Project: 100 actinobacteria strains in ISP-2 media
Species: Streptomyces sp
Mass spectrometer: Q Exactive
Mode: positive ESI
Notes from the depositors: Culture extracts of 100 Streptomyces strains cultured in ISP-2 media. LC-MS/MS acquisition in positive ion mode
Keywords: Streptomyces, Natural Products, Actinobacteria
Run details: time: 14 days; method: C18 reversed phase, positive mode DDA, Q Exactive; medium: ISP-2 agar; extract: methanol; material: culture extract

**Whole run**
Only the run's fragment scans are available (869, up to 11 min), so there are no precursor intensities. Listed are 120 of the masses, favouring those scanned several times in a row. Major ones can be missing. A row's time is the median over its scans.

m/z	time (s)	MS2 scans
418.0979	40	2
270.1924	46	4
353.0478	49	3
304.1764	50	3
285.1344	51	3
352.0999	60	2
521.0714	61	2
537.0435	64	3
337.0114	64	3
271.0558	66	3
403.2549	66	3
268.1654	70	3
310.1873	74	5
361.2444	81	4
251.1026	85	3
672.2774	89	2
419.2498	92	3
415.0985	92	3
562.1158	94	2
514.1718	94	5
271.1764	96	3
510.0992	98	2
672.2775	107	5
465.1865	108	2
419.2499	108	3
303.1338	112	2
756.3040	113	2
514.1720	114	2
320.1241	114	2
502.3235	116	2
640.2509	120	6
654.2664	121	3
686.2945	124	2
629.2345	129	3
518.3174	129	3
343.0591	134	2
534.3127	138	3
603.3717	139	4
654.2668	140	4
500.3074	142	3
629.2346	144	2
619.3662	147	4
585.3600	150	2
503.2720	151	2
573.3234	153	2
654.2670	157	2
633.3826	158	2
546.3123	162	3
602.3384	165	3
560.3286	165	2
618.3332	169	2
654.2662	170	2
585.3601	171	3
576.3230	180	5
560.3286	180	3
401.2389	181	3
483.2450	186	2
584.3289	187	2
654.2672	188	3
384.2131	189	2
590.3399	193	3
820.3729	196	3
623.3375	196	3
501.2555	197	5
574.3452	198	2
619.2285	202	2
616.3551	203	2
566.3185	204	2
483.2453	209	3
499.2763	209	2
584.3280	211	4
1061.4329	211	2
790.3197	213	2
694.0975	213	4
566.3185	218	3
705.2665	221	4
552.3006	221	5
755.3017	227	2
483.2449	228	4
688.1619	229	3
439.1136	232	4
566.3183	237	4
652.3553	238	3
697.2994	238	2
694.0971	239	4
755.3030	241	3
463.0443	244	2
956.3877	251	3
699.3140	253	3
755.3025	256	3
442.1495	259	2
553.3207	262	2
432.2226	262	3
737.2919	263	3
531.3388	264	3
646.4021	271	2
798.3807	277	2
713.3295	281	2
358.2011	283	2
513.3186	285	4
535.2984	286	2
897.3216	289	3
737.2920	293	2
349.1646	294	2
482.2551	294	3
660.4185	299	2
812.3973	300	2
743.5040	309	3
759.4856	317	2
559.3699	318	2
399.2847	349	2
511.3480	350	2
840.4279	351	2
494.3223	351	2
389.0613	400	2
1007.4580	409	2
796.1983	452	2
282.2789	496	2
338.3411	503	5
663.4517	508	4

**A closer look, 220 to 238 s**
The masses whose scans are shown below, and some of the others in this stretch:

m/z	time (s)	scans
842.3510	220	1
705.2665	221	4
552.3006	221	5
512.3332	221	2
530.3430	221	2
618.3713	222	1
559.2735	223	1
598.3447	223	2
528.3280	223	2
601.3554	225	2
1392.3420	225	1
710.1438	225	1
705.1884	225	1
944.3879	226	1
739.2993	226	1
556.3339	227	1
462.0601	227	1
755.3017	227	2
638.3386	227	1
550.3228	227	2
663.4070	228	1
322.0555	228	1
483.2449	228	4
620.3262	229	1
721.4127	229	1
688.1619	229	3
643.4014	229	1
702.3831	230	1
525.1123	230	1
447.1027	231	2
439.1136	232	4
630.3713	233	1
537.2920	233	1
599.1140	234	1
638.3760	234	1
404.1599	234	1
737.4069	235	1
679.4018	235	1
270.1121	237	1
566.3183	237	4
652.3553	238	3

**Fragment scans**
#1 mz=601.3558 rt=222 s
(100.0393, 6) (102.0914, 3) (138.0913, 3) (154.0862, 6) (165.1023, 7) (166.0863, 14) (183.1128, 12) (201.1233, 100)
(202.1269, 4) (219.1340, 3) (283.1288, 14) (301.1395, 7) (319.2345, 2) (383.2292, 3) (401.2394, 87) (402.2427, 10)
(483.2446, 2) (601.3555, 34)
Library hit: deferrioxamine E; C27H48N6O9; [M+H]+; O=C1CCC(=O)N(O)CCCCCNC(=O)CCC(=O)N(O)CCCCCNC(=O)CCC(=O)N(O)CCCCCN1. (Macrolactams).
Peak assignments:
m/z 100.0393 C4H6NO2+
m/z 102.0914 C5H12NO+
m/z 138.0913 C8H12NO+
m/z 154.0862 C8H12NO2+
m/z 165.1023 C9H13N2O+
m/z 166.0863 C9H12NO2+
m/z 183.1128 C9H15N2O2+
m/z 219.1340 C9H19N2O4+
m/z 319.2345 C14H31N4O4+
m/z 401.2394 C18H33N4O6+
m/z 483.2446 C22H35N4O8+
m/z 601.3555 C27H49N6O9+ precursor

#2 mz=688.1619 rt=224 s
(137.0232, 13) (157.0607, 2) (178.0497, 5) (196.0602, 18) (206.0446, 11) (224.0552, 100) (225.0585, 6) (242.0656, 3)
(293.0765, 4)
Likely apo-Enterobactin, O=C(NC(COC(=O)C(COC(=O)C(CO)NC(=O)c1cccc(O)c1O)NC(=O)c1cccc(O)c1O)C(=O)O)c1cccc(O)c1O (C30H29N3O16, [M+H]+). (p = 0.72). Class: Peptidomimetics.
Peak assignments:
m/z 137.0232 C7H5O3+
m/z 178.0497 C9H8NO3+
m/z 196.0602 C9H10NO4+
m/z 206.0446 C10H8NO4+
m/z 224.0552 C10H10NO5+
Chance of each structure for C30H29N3O16 [M+H]+:
apo-Enterobactin, O=C(NC(COC(=O)C(COC(=O)C(CO)NC(=O)c1cccc(O)c1O)NC(=O)c1cccc(O)c1O)C(=O)O)c1cccc(O)c1O (0.72)
O=C(NC(CO)C(=O)N(C(=O)c1cccc(O)c1O)C(CO)C(=O)N(C(=O)c1cccc(O)c1O)C(CO)C(=O)O)c1cccc(O)c1O (0.06)
O=C(NC(CO)C(=O)OCC(NC(=O)c1cccc(O)c1O)C(=O)OC(=O)C(CO)NC(=O)c1cccc(O)c1O)c1cccc(O)c1O (0.05)
something else (0.17)

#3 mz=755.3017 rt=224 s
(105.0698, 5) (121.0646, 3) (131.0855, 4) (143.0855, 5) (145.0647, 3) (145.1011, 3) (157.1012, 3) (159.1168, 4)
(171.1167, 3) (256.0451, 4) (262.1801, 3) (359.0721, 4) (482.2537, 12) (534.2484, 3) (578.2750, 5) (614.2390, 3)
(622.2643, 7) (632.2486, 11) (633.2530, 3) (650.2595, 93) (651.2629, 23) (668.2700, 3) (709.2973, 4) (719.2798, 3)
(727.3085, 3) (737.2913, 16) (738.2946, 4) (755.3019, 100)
Mass differences fit H2O to 737.2913. Tentative formulas, best first: C38H47N2O14+, score 0.51. If right, neutral C38H46N2O14, [M+H]+. Under C38H47N2O14+: fragments: 737.2913 C38H45N2O13+, 709.2973 C37H45N2O12+, 650.2595 C35H40NO11+, 632.2486 C35H38NO10+, 622.2643 C34H40NO10+, 578.2750 C33H40NO8+, 482.2537 C28H36NO6+, 159.1168 C12H15+, 143.0855 C11H11+, 105.0698 C8H9+.

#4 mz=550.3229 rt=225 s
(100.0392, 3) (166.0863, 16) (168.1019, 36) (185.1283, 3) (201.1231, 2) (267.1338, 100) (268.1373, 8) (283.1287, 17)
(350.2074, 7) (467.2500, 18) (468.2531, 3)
Best ion formula, uncertain: C27H44N5O7+. (p = 0.64).
Peak assignments:
m/z 166.0863 C9H12NO2+
m/z 168.1019 C9H14NO2+
m/z 267.1338 C13H19N2O4+
m/z 283.1287 C13H19N2O5+
m/z 350.2074 C18H28N3O4+
m/z 467.2500 C22H35N4O7+

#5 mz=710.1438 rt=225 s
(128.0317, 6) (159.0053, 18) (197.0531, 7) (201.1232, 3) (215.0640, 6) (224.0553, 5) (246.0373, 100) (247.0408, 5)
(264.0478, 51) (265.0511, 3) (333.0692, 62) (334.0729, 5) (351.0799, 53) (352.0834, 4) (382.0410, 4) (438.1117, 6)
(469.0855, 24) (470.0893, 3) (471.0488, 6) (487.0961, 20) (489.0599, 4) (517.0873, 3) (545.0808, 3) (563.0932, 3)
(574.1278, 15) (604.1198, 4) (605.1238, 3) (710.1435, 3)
Appears at about the same time as scan 2, and the two masses fit one molecule, C30H29N3O16, as [M+H]+ there and [M+Na]+ here. Likely apo-Enterobactin, O=C(NC(COC(=O)C(COC(=O)C(CO)NC(=O)c1cccc(O)c1O)NC(=O)c1cccc(O)c1O)C(=O)O)c1cccc(O)c1O (C30H29N3O16, [M+Na]+). (p = 0.73). Class: Peptidomimetics.
Peak assignments:
m/z 128.0317 C3H7NNaO3+
m/z 159.0053 C7H4NaO3+
m/z 197.0531 C6H10N2NaO4+
m/z 215.0640 C6H12N2NaO5+
m/z 224.0553 C10H10NO5+
m/z 246.0373 C10H9NNaO5+
m/z 264.0478 C10H11NNaO6+
m/z 382.0410 C15H12NO11+
m/z 710.1435 C30H29N3NaO16+ precursor
Chance of each structure for C30H29N3O16 [M+Na]+:
apo-Enterobactin, O=C(NC(COC(=O)C(COC(=O)C(CO)NC(=O)c1cccc(O)c1O)NC(=O)c1cccc(O)c1O)C(=O)O)c1cccc(O)c1O (0.73)
O=C(NC(CO)C(=O)OCC(NC(=O)c1cccc(O)c1O)C(=O)OC(=O)C(CO)NC(=O)c1cccc(O)c1O)c1cccc(O)c1O (0.06)
O=C(NC(CO)C(=O)N(C(=O)c1cccc(O)c1O)C(CO)C(=O)N(C(=O)c1cccc(O)c1O)C(CO)C(=O)O)c1cccc(O)c1O (0.03)
something else (0.18)

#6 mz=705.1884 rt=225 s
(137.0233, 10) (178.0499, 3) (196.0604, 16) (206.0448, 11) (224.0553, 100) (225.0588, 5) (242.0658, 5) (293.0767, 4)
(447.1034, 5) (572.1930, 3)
Comes out with scan 2, and the two masses fit one molecule, C30H29N3O16, as [M+H]+ there and [M+NH4]+ here. Tentatively apo-Enterobactin, O=C(NC(COC(=O)C(COC(=O)C(CO)NC(=O)c1cccc(O)c1O)NC(=O)c1cccc(O)c1O)C(=O)O)c1cccc(O)c1O (C30H29N3O16, [M+NH4]+). (p = 0.50). Class: Peptidomimetics.
Peak assignments:
m/z 137.0233 C7H5O3+
m/z 196.0604 C9H10NO4+
m/z 206.0448 C10H8NO4+
m/z 224.0553 C10H10NO5+
m/z 242.0658 C10H12NO6+
m/z 447.1034 C20H19N2O10+
Chance of each structure for C30H29N3O16 [M+NH4]+:
apo-Enterobactin, O=C(NC(COC(=O)C(COC(=O)C(CO)NC(=O)c1cccc(O)c1O)NC(=O)c1cccc(O)c1O)C(=O)O)c1cccc(O)c1O (0.50)
O=C(NC(CO)C(=O)OCC(NC(=O)c1cccc(O)c1O)C(=O)OC(=O)C(CO)NC(=O)c1cccc(O)c1O)c1cccc(O)c1O (0.04)
something else (0.46)

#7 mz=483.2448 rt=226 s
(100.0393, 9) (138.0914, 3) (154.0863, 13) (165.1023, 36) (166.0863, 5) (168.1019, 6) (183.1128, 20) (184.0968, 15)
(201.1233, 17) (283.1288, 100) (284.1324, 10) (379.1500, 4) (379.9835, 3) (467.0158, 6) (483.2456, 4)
Best ion formula, uncertain: C22H35N4O8+. (p = 0.57).
Peak assignments:
m/z 100.0393 C4H6NO2+
m/z 154.0863 C8H12NO2+
m/z 165.1023 C9H13N2O+
m/z 166.0863 C9H12NO2+
m/z 168.1019 C9H14NO2+
m/z 183.1128 C9H15N2O2+
m/z 184.0968 C9H14NO3+
m/z 283.1288 C13H19N2O5+
m/z 483.2456 C22H35N4O8+ precursor

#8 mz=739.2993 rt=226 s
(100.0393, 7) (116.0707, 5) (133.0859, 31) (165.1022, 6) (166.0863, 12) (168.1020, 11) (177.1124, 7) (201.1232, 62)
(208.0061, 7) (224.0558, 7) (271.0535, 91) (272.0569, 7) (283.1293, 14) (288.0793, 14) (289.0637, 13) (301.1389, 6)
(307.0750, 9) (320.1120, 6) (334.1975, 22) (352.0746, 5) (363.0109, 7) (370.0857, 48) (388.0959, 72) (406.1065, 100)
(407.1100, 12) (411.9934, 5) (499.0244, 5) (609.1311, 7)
Low-mass fragments fit 116.0707 C5H10NO2+, 100.0393 C4H6NO2+.

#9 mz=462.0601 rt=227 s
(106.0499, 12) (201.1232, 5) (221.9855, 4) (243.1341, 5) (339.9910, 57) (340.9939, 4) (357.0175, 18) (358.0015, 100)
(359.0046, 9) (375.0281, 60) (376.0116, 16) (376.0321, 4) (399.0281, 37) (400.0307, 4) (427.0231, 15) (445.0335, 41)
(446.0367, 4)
Best ion formula, uncertain: C20H20N3O4S3+. (p = 0.81).
Peak assignments:
m/z 106.0499 C3H8NO3+
m/z 339.9910 C17H10NOS3+
m/z 357.0175 C17H13N2OS3+
m/z 358.0015 C17H12NO2S3+
m/z 375.0281 C17H15N2O2S3+
m/z 376.0116 C17H14NO3S3+
m/z 399.0281 C19H15N2O2S3+
m/z 427.0231 C20H15N2O3S3+
m/z 445.0335 C20H17N2O4S3+

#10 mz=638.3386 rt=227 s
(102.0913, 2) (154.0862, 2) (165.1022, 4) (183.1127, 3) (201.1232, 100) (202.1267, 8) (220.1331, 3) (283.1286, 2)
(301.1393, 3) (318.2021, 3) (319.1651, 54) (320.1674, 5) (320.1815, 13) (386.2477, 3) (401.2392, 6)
Best ion formula, uncertain: C28H49N5NaO10+. This ion alone may not settle the call. (p = 0.50).
Peak assignments:
m/z 165.1022 C9H13N2O+
m/z 319.1651 C17H23N2O4+

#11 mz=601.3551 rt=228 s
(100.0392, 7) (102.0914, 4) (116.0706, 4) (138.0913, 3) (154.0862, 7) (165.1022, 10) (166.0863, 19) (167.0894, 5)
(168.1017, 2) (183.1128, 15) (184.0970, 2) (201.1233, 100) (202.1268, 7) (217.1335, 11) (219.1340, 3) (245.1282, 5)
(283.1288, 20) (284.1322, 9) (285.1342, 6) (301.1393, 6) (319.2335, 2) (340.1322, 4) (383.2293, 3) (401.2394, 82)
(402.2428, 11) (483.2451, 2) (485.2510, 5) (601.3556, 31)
[M+H]+, C27H48N6O9, O=C1CCC(=O)N(O)CCCCCNC(=O)CCC(=O)N(O)CCCCCNC(=O)CCC(=O)N(O)CCCCCN1, deferrioxamine E [level 2]. Belongs to Phenylpropanoids and polyketides / Macrolactams.
Peak assignments:
m/z 100.0392 C4H6NO2+
m/z 102.0914 C5H12NO+
m/z 138.0913 C8H12NO+
m/z 154.0862 C8H12NO2+
m/z 165.1022 C9H13N2O+
m/z 166.0863 C9H12NO2+
m/z 168.1017 C9H14NO2+
m/z 183.1128 C9H15N2O2+
m/z 219.1340 C9H19N2O4+
m/z 319.2335 C14H31N4O4+
m/z 401.2394 C18H33N4O6+
m/z 483.2451 C22H35N4O8+
m/z 601.3556 C27H49N6O9+ precursor

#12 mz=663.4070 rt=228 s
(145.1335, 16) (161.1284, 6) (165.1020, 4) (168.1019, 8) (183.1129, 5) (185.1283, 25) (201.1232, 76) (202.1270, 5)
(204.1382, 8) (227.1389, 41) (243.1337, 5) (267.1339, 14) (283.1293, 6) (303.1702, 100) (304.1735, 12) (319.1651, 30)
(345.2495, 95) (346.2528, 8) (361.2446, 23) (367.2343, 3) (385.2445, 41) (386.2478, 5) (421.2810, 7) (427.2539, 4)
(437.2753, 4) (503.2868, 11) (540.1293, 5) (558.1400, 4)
C33H55N6O8+; most likely C33H54N6O8 as [M+H]+. No structure assigned. (p = 0.95). Class: Benzene and substituted derivatives.
Peak assignments:
m/z 145.1335 C7H17N2O+
m/z 161.1284 C7H17N2O2+
m/z 168.1019 C9H14NO2+
m/z 183.1129 C9H15N2O2+
m/z 185.1283 C9H17N2O2+
m/z 204.1382 C13H18NO+
m/z 227.1389 C11H19N2O3+
m/z 243.1337 C11H19N2O4+
m/z 303.1702 C17H23N2O3+
m/z 345.2495 C16H33N4O4+
m/z 361.2446 C16H33N4O5+
m/z 385.2445 C18H33N4O5+
m/z 427.2539 C20H35N4O6+
m/z 437.2753 C22H37N4O5+
m/z 503.2868 C26H39N4O6+
Chance of each structure for C33H54N6O8 [M+H]+:
CC(=O)NCCCCCN(O)C(=O)CCC(=O)NCCCCCN(O)C(=O)CCC(=O)NCCCCCNC(=O)Cc1ccccc1 (in silico) (0.10)
something else (0.90)

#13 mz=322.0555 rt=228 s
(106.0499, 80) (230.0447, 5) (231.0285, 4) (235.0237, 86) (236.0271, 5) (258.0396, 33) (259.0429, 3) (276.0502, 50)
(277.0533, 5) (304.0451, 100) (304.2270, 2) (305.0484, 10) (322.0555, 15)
Best ion formula, uncertain: C14H12NO8+. (p = 0.86).
Peak assignments:
m/z 230.0447 C12H8NO4+
m/z 231.0285 C12H7O5+
m/z 235.0237 C11H7O6+
m/z 258.0396 C13H8NO5+
m/z 276.0502 C13H10NO6+
m/z 304.0451 C14H10NO7+
m/z 322.0555 C14H12NO8+ precursor

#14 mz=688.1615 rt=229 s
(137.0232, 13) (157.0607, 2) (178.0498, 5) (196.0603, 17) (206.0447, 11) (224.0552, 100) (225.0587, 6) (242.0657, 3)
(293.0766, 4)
Likely apo-Enterobactin, O=C(NC(COC(=O)C(COC(=O)C(CO)NC(=O)c1cccc(O)c1O)NC(=O)c1cccc(O)c1O)C(=O)O)c1cccc(O)c1O (C30H29N3O16, [M+H]+). (p = 0.72). Class: Peptidomimetics.
Peak assignments:
m/z 137.0232 C7H5O3+
m/z 178.0498 C9H8NO3+
m/z 196.0603 C9H10NO4+
m/z 206.0447 C10H8NO4+
m/z 224.0552 C10H10NO5+
Chance of each structure for C30H29N3O16 [M+H]+:
apo-Enterobactin, O=C(NC(COC(=O)C(COC(=O)C(CO)NC(=O)c1cccc(O)c1O)NC(=O)c1cccc(O)c1O)C(=O)O)c1cccc(O)c1O (0.72)
O=C(NC(CO)C(=O)N(C(=O)c1cccc(O)c1O)C(CO)C(=O)N(C(=O)c1cccc(O)c1O)C(CO)C(=O)O)c1cccc(O)c1O (0.06)
O=C(NC(CO)C(=O)OCC(NC(=O)c1cccc(O)c1O)C(=O)OC(=O)C(CO)NC(=O)c1cccc(O)c1O)c1cccc(O)c1O (0.05)
something else (0.17)

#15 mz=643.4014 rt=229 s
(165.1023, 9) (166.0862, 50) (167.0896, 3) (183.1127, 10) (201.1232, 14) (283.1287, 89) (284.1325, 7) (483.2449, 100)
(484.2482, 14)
No annotation.

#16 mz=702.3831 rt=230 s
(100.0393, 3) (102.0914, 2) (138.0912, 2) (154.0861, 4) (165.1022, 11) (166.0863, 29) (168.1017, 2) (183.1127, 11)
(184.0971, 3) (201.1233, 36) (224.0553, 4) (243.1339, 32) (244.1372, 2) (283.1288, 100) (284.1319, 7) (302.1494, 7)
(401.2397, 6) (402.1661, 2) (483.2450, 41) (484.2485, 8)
No confident match or formula.

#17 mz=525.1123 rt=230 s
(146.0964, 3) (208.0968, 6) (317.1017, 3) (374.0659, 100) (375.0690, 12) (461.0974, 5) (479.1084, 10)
Mass differences fit CH2O2 to 479.1084. Tentative formulas, best first: C25H21N2O11+, score 0.28.

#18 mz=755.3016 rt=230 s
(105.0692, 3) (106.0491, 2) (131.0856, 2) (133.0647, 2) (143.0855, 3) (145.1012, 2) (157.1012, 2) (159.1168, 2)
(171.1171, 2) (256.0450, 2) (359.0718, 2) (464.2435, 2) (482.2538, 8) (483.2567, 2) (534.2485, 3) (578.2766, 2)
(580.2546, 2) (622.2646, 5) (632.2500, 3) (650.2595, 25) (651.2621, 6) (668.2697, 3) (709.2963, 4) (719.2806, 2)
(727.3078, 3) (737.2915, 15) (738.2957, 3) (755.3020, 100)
Mass differences fit H2O to 737.2915, CO to 727.3078, CH2O2 to 709.2963. Low-mass fragments fit 171.1171 C13H15+, 159.1168 C12H15+, 157.1012 C12H13+, 145.1012 C11H13+, 143.0855 C11H11+, 131.0856 C10H11+, 106.0491 C3H8NO3+, 105.0692 C8H9+. Tentative formulas, best first: C38H47N2O14+, score 0.48.

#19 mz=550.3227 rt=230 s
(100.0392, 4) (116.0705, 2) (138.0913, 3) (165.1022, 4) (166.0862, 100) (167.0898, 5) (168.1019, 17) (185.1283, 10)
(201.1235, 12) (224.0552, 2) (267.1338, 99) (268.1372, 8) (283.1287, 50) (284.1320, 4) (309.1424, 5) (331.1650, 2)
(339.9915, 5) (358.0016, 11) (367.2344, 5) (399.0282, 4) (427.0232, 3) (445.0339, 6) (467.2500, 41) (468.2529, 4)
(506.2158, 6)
Best ion formula, uncertain: C27H44N5O7+. (p = 0.64).
Peak assignments:
m/z 166.0862 C9H12NO2+
m/z 168.1019 C9H14NO2+
m/z 185.1283 C9H17N2O2+
m/z 267.1338 C13H19N2O4+
m/z 283.1287 C13H19N2O5+
m/z 367.2344 C18H31N4O4+
m/z 467.2500 C22H35N4O7+

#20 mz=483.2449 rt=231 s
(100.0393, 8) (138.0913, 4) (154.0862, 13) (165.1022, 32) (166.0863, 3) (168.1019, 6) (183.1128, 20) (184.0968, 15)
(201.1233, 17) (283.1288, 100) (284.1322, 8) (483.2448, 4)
Best ion formula, uncertain: C22H35N4O8+. (p = 0.57).
Peak assignments:
m/z 100.0393 C4H6NO2+
m/z 154.0862 C8H12NO2+
m/z 165.1022 C9H13N2O+
m/z 168.1019 C9H14NO2+
m/z 183.1128 C9H15N2O2+
m/z 184.0968 C9H14NO3+
m/z 283.1288 C13H19N2O5+
m/z 483.2448 C22H35N4O8+ precursor

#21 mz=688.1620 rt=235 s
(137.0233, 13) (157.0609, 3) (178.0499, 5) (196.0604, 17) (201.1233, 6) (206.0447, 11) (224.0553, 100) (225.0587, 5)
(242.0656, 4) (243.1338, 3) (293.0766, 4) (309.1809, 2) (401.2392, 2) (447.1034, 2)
Likely apo-Enterobactin, O=C(NC(COC(=O)C(COC(=O)C(CO)NC(=O)c1cccc(O)c1O)NC(=O)c1cccc(O)c1O)C(=O)O)c1cccc(O)c1O (C30H29N3O16, [M+H]+). (p = 0.71). Class: Peptidomimetics.
Peak assignments:
m/z 137.0233 C7H5O3+
m/z 178.0499 C9H8NO3+
m/z 196.0604 C9H10NO4+
m/z 206.0447 C10H8NO4+
m/z 224.0553 C10H10NO5+
Chance of each structure for C30H29N3O16 [M+H]+:
apo-Enterobactin, O=C(NC(COC(=O)C(COC(=O)C(CO)NC(=O)c1cccc(O)c1O)NC(=O)c1cccc(O)c1O)C(=O)O)c1cccc(O)c1O (0.71)
O=C(NC(CO)C(=O)N(C(=O)c1cccc(O)c1O)C(CO)C(=O)N(C(=O)c1cccc(O)c1O)C(CO)C(=O)O)c1cccc(O)c1O (0.06)
O=C(NC(CO)C(=O)OCC(NC(=O)c1cccc(O)c1O)C(=O)OC(=O)C(CO)NC(=O)c1cccc(O)c1O)c1cccc(O)c1O (0.05)
something else (0.18)

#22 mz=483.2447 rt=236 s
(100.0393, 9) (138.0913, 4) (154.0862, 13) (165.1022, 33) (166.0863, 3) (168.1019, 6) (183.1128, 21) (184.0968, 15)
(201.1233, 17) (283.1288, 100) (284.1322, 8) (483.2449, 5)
Best ion formula, uncertain: C22H35N4O8+. (p = 0.57).
Peak assignments:
m/z 100.0393 C4H6NO2+
m/z 138.0913 C8H12NO+
m/z 154.0862 C8H12NO2+
m/z 165.1022 C9H13N2O+
m/z 168.1019 C9H14NO2+
m/z 183.1128 C9H15N2O2+
m/z 184.0968 C9H14NO3+
m/z 283.1288 C13H19N2O5+
m/z 483.2449 C22H35N4O8+ precursor

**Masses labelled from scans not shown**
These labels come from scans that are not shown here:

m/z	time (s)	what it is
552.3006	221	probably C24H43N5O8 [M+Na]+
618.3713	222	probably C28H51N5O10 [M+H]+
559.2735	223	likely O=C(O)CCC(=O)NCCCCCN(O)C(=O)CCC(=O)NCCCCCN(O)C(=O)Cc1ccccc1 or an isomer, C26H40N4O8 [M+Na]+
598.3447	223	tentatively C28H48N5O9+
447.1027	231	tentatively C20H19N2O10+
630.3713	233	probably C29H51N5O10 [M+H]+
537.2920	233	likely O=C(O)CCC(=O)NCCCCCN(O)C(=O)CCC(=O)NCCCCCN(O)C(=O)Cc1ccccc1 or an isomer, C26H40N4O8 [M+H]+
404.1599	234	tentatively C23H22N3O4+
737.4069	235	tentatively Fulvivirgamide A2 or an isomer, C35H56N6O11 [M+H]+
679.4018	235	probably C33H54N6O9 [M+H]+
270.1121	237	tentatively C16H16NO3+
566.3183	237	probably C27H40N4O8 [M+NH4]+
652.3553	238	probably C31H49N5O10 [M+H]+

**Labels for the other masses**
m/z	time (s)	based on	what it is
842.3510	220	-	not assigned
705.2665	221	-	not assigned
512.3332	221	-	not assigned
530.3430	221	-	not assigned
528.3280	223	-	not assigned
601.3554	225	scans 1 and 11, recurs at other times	putatively deferrioxamine E, C27H48N6O9 [M+H]+ (perhaps background, or a peak's tail)
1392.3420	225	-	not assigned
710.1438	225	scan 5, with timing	probably [M+Na]+ of the molecule that gives 688.1619 (likely apo-Enterobactin)
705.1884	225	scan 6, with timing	probably [M+NH4]+ of the molecule that gives 688.1619 (likely apo-Enterobactin)
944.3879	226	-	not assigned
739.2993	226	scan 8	not assigned
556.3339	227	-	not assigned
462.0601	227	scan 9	tentatively C20H20N3O4S3+
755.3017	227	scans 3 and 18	not assigned
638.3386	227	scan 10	tentatively C28H49N5NaO10+
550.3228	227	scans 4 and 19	tentatively C27H44N5O7+
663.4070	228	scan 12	probably C33H54N6O8 [M+H]+
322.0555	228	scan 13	tentatively C14H12NO8+
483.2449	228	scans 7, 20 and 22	tentatively C22H35N4O8+
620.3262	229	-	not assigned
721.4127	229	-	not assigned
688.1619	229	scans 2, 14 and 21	likely apo-Enterobactin, C30H29N3O16 [M+H]+
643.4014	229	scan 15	not assigned
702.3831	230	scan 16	not assigned
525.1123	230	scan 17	not assigned
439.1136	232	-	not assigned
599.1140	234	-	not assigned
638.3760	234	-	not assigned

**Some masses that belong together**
- At 229 s, 3 masses probably come from one molecule, likely apo-Enterobactin (C30H29N3O16): 688.1619 [M+H]+, 710.1438 [M+Na]+ and 705.1884 [M+NH4]+.